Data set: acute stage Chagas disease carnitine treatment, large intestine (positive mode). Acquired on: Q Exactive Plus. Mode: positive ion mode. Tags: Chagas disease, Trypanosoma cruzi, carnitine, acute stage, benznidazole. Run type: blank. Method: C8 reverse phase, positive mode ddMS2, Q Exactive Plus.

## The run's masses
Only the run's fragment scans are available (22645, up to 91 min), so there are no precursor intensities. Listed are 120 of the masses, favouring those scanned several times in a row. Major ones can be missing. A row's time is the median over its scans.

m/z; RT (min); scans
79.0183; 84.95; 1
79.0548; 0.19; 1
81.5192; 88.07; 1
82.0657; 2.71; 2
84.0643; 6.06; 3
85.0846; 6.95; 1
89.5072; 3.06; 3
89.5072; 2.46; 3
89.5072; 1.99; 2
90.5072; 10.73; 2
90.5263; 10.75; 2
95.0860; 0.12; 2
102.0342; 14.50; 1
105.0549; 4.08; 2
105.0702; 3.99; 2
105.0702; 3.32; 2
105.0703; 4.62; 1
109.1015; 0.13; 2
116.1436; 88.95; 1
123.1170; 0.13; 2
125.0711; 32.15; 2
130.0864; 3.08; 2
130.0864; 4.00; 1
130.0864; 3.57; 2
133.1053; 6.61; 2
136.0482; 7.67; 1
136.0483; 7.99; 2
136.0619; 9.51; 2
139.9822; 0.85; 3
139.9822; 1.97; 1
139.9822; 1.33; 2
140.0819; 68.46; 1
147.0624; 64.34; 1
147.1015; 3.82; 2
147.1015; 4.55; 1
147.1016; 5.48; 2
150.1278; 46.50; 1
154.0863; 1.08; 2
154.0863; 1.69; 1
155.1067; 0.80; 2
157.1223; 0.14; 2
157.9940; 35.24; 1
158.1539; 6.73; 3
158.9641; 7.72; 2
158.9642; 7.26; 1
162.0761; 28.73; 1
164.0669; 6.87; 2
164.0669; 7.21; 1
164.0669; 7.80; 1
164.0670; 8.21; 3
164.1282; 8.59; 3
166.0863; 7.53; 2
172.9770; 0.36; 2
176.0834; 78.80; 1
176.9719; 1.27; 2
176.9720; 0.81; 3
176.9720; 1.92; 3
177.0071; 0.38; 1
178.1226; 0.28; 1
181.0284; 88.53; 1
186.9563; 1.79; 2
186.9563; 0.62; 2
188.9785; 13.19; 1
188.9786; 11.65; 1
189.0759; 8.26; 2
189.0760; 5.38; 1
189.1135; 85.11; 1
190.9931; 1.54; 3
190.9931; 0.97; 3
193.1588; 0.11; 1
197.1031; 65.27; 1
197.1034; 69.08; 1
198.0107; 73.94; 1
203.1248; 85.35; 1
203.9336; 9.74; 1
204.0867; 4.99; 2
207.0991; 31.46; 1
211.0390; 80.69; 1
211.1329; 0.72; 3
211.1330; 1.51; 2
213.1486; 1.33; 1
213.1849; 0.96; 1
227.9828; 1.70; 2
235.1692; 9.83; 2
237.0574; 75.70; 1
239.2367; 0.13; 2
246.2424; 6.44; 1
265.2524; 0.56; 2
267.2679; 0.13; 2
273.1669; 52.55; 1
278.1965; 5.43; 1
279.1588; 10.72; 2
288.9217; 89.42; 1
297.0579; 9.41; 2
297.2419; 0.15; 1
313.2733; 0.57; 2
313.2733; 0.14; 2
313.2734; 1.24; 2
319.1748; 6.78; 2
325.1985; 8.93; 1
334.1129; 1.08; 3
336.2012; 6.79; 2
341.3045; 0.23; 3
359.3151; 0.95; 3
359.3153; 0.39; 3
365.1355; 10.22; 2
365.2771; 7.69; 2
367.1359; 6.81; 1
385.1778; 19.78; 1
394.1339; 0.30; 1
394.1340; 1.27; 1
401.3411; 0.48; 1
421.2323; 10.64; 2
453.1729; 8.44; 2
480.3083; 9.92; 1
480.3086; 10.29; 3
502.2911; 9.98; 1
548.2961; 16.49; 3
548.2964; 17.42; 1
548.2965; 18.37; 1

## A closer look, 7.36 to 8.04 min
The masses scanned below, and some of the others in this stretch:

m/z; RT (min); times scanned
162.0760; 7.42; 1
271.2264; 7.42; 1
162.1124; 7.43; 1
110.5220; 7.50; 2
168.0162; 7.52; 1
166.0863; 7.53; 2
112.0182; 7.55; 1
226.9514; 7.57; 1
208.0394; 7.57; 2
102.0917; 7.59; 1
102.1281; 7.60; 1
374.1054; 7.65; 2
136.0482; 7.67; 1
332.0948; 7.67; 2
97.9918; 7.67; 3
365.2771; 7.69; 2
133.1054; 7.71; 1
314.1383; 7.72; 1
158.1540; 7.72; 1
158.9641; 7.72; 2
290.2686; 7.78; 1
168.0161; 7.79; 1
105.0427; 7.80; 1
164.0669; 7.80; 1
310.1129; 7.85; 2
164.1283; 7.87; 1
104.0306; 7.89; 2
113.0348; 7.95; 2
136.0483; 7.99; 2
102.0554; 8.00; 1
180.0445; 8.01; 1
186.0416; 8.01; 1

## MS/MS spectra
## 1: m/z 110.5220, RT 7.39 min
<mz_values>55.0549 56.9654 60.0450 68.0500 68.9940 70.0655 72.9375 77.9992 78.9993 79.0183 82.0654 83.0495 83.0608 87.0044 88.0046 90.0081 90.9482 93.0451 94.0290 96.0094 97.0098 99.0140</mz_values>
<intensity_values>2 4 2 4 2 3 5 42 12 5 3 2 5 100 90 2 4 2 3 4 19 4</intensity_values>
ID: No annotation.

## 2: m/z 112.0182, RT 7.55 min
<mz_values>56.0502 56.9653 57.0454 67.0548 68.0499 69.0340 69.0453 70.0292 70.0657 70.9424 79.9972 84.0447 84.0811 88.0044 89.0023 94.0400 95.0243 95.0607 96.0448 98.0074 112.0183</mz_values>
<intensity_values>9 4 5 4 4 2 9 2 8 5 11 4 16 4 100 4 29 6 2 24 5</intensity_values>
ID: Not annotated.

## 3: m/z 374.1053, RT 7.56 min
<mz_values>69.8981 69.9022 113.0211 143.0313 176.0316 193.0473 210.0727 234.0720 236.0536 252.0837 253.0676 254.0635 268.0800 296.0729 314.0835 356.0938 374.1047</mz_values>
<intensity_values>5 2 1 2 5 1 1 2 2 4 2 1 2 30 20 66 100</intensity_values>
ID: Ion C13H21NNaO10+, likely [M+Na]+ of C13H21NO10; structure open.

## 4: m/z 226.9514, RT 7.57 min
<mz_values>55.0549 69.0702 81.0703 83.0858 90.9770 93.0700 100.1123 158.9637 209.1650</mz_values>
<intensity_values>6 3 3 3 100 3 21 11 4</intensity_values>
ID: Reads as salt cluster ion. Estimated probability 0.97.

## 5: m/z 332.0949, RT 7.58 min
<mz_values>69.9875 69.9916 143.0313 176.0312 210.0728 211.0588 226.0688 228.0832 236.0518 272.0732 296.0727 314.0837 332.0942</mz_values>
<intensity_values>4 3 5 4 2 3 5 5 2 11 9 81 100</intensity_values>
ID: Composition C11H19NNaO9+; not identified further.

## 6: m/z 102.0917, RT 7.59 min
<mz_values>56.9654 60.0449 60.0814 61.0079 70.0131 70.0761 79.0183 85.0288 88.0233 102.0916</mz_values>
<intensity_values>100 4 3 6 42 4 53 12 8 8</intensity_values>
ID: No annotation.

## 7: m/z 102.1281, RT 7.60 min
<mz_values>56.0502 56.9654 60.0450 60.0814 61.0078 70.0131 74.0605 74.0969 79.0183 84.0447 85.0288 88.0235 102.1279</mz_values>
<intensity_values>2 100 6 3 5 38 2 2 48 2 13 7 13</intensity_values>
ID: Unknown.

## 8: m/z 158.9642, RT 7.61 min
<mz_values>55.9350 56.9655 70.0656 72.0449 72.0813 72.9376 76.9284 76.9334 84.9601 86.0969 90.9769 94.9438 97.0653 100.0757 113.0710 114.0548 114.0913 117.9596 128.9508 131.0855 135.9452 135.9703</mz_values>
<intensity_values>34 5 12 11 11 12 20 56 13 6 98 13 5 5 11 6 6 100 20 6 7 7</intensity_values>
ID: Reads as salt cluster ion. Estimated probability 0.80.

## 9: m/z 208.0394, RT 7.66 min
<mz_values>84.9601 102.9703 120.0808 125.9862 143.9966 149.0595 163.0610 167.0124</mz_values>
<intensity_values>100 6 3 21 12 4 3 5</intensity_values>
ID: Reads as inorganic or metal-containing ion. Estimated probability 0.80.

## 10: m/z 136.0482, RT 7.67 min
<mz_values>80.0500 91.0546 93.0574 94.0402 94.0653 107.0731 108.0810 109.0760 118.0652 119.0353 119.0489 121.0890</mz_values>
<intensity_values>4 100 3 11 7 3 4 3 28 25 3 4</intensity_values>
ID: Best ion formula, uncertain: C4H7N3NaO+. Another ion of the same compound would help confirm this.

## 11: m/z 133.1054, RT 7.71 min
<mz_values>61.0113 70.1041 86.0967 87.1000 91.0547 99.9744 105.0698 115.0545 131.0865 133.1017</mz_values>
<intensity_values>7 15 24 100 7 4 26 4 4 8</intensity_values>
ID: Neutral losses: CH2O2 to 87.1000.

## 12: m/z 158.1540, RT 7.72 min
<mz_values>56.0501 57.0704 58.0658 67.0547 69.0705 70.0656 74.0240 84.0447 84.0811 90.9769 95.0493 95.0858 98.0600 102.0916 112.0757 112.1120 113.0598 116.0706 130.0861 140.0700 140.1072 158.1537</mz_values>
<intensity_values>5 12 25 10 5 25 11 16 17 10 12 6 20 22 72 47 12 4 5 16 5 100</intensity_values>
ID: Ion C9H20NO+, likely [M+H]+ of C9H19NO; structure open.

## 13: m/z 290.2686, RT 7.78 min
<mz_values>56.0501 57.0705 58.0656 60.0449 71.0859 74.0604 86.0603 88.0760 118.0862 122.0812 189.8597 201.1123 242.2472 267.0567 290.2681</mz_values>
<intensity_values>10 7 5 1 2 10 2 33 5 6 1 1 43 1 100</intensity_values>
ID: Ion C16H36NO3+, likely [M+H]+ of C16H35NO3; structure open. Estimated probability 0.88. Likely class: Organonitrogen compounds.
Fragment ions: 56.0501 C3H6N+ | 57.0705 C4H9+ | 58.0656 C3H8N+ | 71.0859 C5H11+ | 74.0604 C3H8NO+ | 88.0760 C4H10NO+ | 118.0862 C5H12NO2+ | 122.0812 C4H12NO3+ | 242.2472 C15H32NO+ (loss of CH4O2) | 290.2681 precursor
Ranked candidates for C16H35NO3 [M+H]+: 0.49 N,N-bis(2-hydroxyethyl)dodecan-1-amine oxide, CCCCCCCCCCCC[N+]([O-])(CCO)CCO | 0.51 not listed

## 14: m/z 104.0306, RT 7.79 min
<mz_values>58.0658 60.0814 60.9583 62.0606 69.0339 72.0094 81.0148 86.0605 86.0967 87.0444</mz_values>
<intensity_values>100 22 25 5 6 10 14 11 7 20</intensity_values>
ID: Unassigned.

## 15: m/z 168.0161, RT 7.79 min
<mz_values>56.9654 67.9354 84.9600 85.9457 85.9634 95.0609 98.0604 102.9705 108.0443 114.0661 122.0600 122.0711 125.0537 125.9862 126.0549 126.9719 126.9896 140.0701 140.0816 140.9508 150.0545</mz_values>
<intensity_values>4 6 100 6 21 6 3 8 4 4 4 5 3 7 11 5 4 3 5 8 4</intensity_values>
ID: Reads as inorganic or metal-containing ion. Estimated probability 0.80.

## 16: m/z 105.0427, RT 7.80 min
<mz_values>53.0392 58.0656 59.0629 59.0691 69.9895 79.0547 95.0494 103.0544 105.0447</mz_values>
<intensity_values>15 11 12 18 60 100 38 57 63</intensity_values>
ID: No confident match or formula.

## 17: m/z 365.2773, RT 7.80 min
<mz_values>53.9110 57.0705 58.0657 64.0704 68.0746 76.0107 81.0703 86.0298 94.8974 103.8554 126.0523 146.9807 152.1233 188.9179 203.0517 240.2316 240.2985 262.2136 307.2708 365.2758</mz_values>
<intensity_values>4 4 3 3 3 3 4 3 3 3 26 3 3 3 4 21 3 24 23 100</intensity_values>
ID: [M+Na]+ of C19H38N2O3; probably Lauramidopropyl betaine, CCCCCCCCCCCC(=O)NCCC[N+](C)(C)CC(=O)[O-] or a near isomer. Estimated probability 0.90.
Fragment ions: 57.0705 C4H9+ | 58.0657 C3H8N+ | 81.0703 C6H9+ | 126.0523 C4H9NNaO2+ | 240.2316 C15H30NO+ | 262.2136 C15H29NNaO+ | 365.2758 precursor

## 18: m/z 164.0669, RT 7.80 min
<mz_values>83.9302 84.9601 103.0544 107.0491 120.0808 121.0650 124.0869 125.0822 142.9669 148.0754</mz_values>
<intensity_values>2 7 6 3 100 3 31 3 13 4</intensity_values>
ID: Small ions: 103.0544 C8H7+.

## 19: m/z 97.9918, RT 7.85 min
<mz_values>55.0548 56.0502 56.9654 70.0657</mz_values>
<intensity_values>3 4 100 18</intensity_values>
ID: Reads as inorganic or metal-containing ion. Estimated probability 0.80.

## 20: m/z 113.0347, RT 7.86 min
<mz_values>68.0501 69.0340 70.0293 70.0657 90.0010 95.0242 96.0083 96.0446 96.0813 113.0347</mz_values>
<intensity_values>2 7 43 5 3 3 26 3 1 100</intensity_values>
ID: Likely Uracil, O=c1cc[nH]c(=O)[nH]1 (C4H4N2O2, [M+H]+). Estimated probability 0.79. Likely class: Diazines.
Fragment ions: 70.0293 C3H4NO+ (loss of HNCO) | 95.0242 C4H3N2O+ (loss of H2O) | 96.0083 C4H2NO2+ (loss of NH3) | 113.0347 precursor
Ranked candidates for C4H4N2O2 [M+H]+: 0.79 Uracil, O=c1cc[nH]c(=O)[nH]1 | 0.21 not listed

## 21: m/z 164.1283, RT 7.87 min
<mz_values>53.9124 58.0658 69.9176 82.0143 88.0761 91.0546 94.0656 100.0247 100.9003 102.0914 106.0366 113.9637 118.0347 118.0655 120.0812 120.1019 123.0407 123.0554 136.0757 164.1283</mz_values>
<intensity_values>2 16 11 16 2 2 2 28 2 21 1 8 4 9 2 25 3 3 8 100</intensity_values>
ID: Best ion formula, uncertain: C7H18NO3+. This spectrum alone may not be enough to confirm it.

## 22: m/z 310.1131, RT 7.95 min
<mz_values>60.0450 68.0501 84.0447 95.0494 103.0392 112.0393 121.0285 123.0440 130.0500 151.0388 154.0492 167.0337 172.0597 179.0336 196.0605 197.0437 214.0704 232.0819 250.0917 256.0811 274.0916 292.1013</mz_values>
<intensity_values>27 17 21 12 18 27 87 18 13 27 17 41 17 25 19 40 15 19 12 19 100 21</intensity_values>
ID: [M+H]+ of C11H19NO9; best candidate, uncertain: N-acetylneuraminate, CC(=O)NC1C(O)CC(O)(C(=O)O)OC1C(O)C(O)CO. Estimated probability 0.68. Likely class: Organooxygen compounds.
Fragment ions: 60.0450 C2H6NO+ | 68.0501 C4H6N+ | 84.0447 C4H6NO+ | 95.0494 C6H7O+ | 103.0392 C4H7O3+ | 112.0393 C5H6NO2+ | 121.0285 C7H5O2+ | 123.0440 C7H7O2+ | 130.0500 C5H8NO3+ | 151.0388 C8H7O3+ | 154.0492 C7H8NO3+ | 167.0337 C8H7O4+ | 172.0597 C7H10NO4+ | 179.0336 C9H7O4+ | 196.0605 C9H10NO4+ | 197.0437 C9H9O5+ | 214.0704 C9H12NO5+ | 232.0819 C9H14NO6+ (loss of C2H6O3) | 250.0917 C9H16NO7+ (loss of C2H4O2) | 256.0811 C11H14NO6+ (loss of 3 H2O) | 274.0916 C11H16NO7+ (loss of 2 H2O)
Ranked candidates for C11H19NO9 [M+H]+: 0.68 N-acetylneuraminate, CC(=O)NC1C(O)CC(O)(C(=O)O)OC1C(O)C(O)CO | 0.06 Aceneuramic acid, CC(=O)NC(C(O)CC(=O)C(=O)O)C(O)C(O)C(O)CO | 0.26 not listed

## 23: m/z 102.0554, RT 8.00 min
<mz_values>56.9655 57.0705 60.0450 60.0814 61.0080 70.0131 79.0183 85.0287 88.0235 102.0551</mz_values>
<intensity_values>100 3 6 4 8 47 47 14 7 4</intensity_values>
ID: Neutral losses: NH3 to 85.0287. Small ions: 85.0287 C4H5O2+.

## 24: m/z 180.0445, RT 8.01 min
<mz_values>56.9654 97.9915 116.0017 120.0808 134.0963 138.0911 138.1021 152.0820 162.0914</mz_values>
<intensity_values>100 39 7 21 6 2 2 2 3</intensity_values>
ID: Likely calcium adduct ion: CaC6H10N3O+. Estimated probability 0.77.

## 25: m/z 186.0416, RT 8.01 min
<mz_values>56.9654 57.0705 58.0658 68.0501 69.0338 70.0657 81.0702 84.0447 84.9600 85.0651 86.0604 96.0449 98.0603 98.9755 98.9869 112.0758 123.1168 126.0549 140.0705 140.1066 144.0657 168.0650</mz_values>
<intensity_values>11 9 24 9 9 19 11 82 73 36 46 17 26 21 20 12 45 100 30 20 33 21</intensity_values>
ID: Small ions: 126.0549 C6H8NO2+, 98.0603 C5H8NO+, 84.0447 C4H6NO+, 81.0702 C6H9+, 69.0338 C4H5O+. Often a marker: 84.0447 (glutamate or glutamine fragment); isomers are possible.

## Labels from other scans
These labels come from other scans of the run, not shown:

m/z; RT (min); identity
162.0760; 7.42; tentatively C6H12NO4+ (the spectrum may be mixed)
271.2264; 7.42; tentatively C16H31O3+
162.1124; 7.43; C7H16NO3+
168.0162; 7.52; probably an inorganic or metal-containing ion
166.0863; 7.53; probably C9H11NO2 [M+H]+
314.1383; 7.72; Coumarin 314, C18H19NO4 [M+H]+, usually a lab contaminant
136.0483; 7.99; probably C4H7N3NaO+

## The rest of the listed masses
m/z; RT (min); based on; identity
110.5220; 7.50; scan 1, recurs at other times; unknown (perhaps background, or a peak's tail)
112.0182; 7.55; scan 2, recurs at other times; unknown (perhaps background, or a peak's tail)
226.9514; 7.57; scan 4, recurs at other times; probably a salt cluster ion (perhaps background, or a peak's tail)
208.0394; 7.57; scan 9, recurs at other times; probably an inorganic or metal-containing ion (perhaps background, or a peak's tail)
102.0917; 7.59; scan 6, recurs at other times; unknown (perhaps background, or a peak's tail)
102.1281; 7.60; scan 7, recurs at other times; unknown (perhaps background, or a peak's tail)
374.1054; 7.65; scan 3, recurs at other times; probably C13H21NO10 [M+Na]+ (perhaps background, or a peak's tail)
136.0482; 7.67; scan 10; tentatively C4H7N3NaO+
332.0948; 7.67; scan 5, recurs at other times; probably C11H19NNaO9+ (perhaps background, or a peak's tail)
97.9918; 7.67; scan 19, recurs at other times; probably an inorganic or metal-containing ion (perhaps background, or a peak's tail)
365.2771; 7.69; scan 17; likely Lauramidopropyl betaine or an isomer, C19H38N2O3 [M+Na]+, usually a lab contaminant
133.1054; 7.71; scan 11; unknown
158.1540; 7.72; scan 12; probably C9H19NO [M+H]+
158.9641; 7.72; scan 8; probably a salt cluster ion
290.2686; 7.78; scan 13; probably C16H35NO3 [M+H]+
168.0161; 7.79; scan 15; probably an inorganic or metal-containing ion
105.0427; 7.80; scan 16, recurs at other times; unknown (perhaps background, or a peak's tail)
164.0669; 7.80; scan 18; unknown
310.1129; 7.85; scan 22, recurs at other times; tentatively N-acetylneuraminate, C11H19NO9 [M+H]+ (perhaps background, or a peak's tail)
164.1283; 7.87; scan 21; tentatively C7H18NO3+
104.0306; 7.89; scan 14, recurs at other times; unknown (perhaps background, or a peak's tail)
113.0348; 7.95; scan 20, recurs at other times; likely Uracil, C4H4N2O2 [M+H]+ (perhaps background, or a peak's tail)
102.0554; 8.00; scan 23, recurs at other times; unknown (perhaps background, or a peak's tail)
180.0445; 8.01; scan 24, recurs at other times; probably a calcium adduct ion (perhaps background, or a peak's tail)
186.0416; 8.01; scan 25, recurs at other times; unknown (perhaps background, or a peak's tail)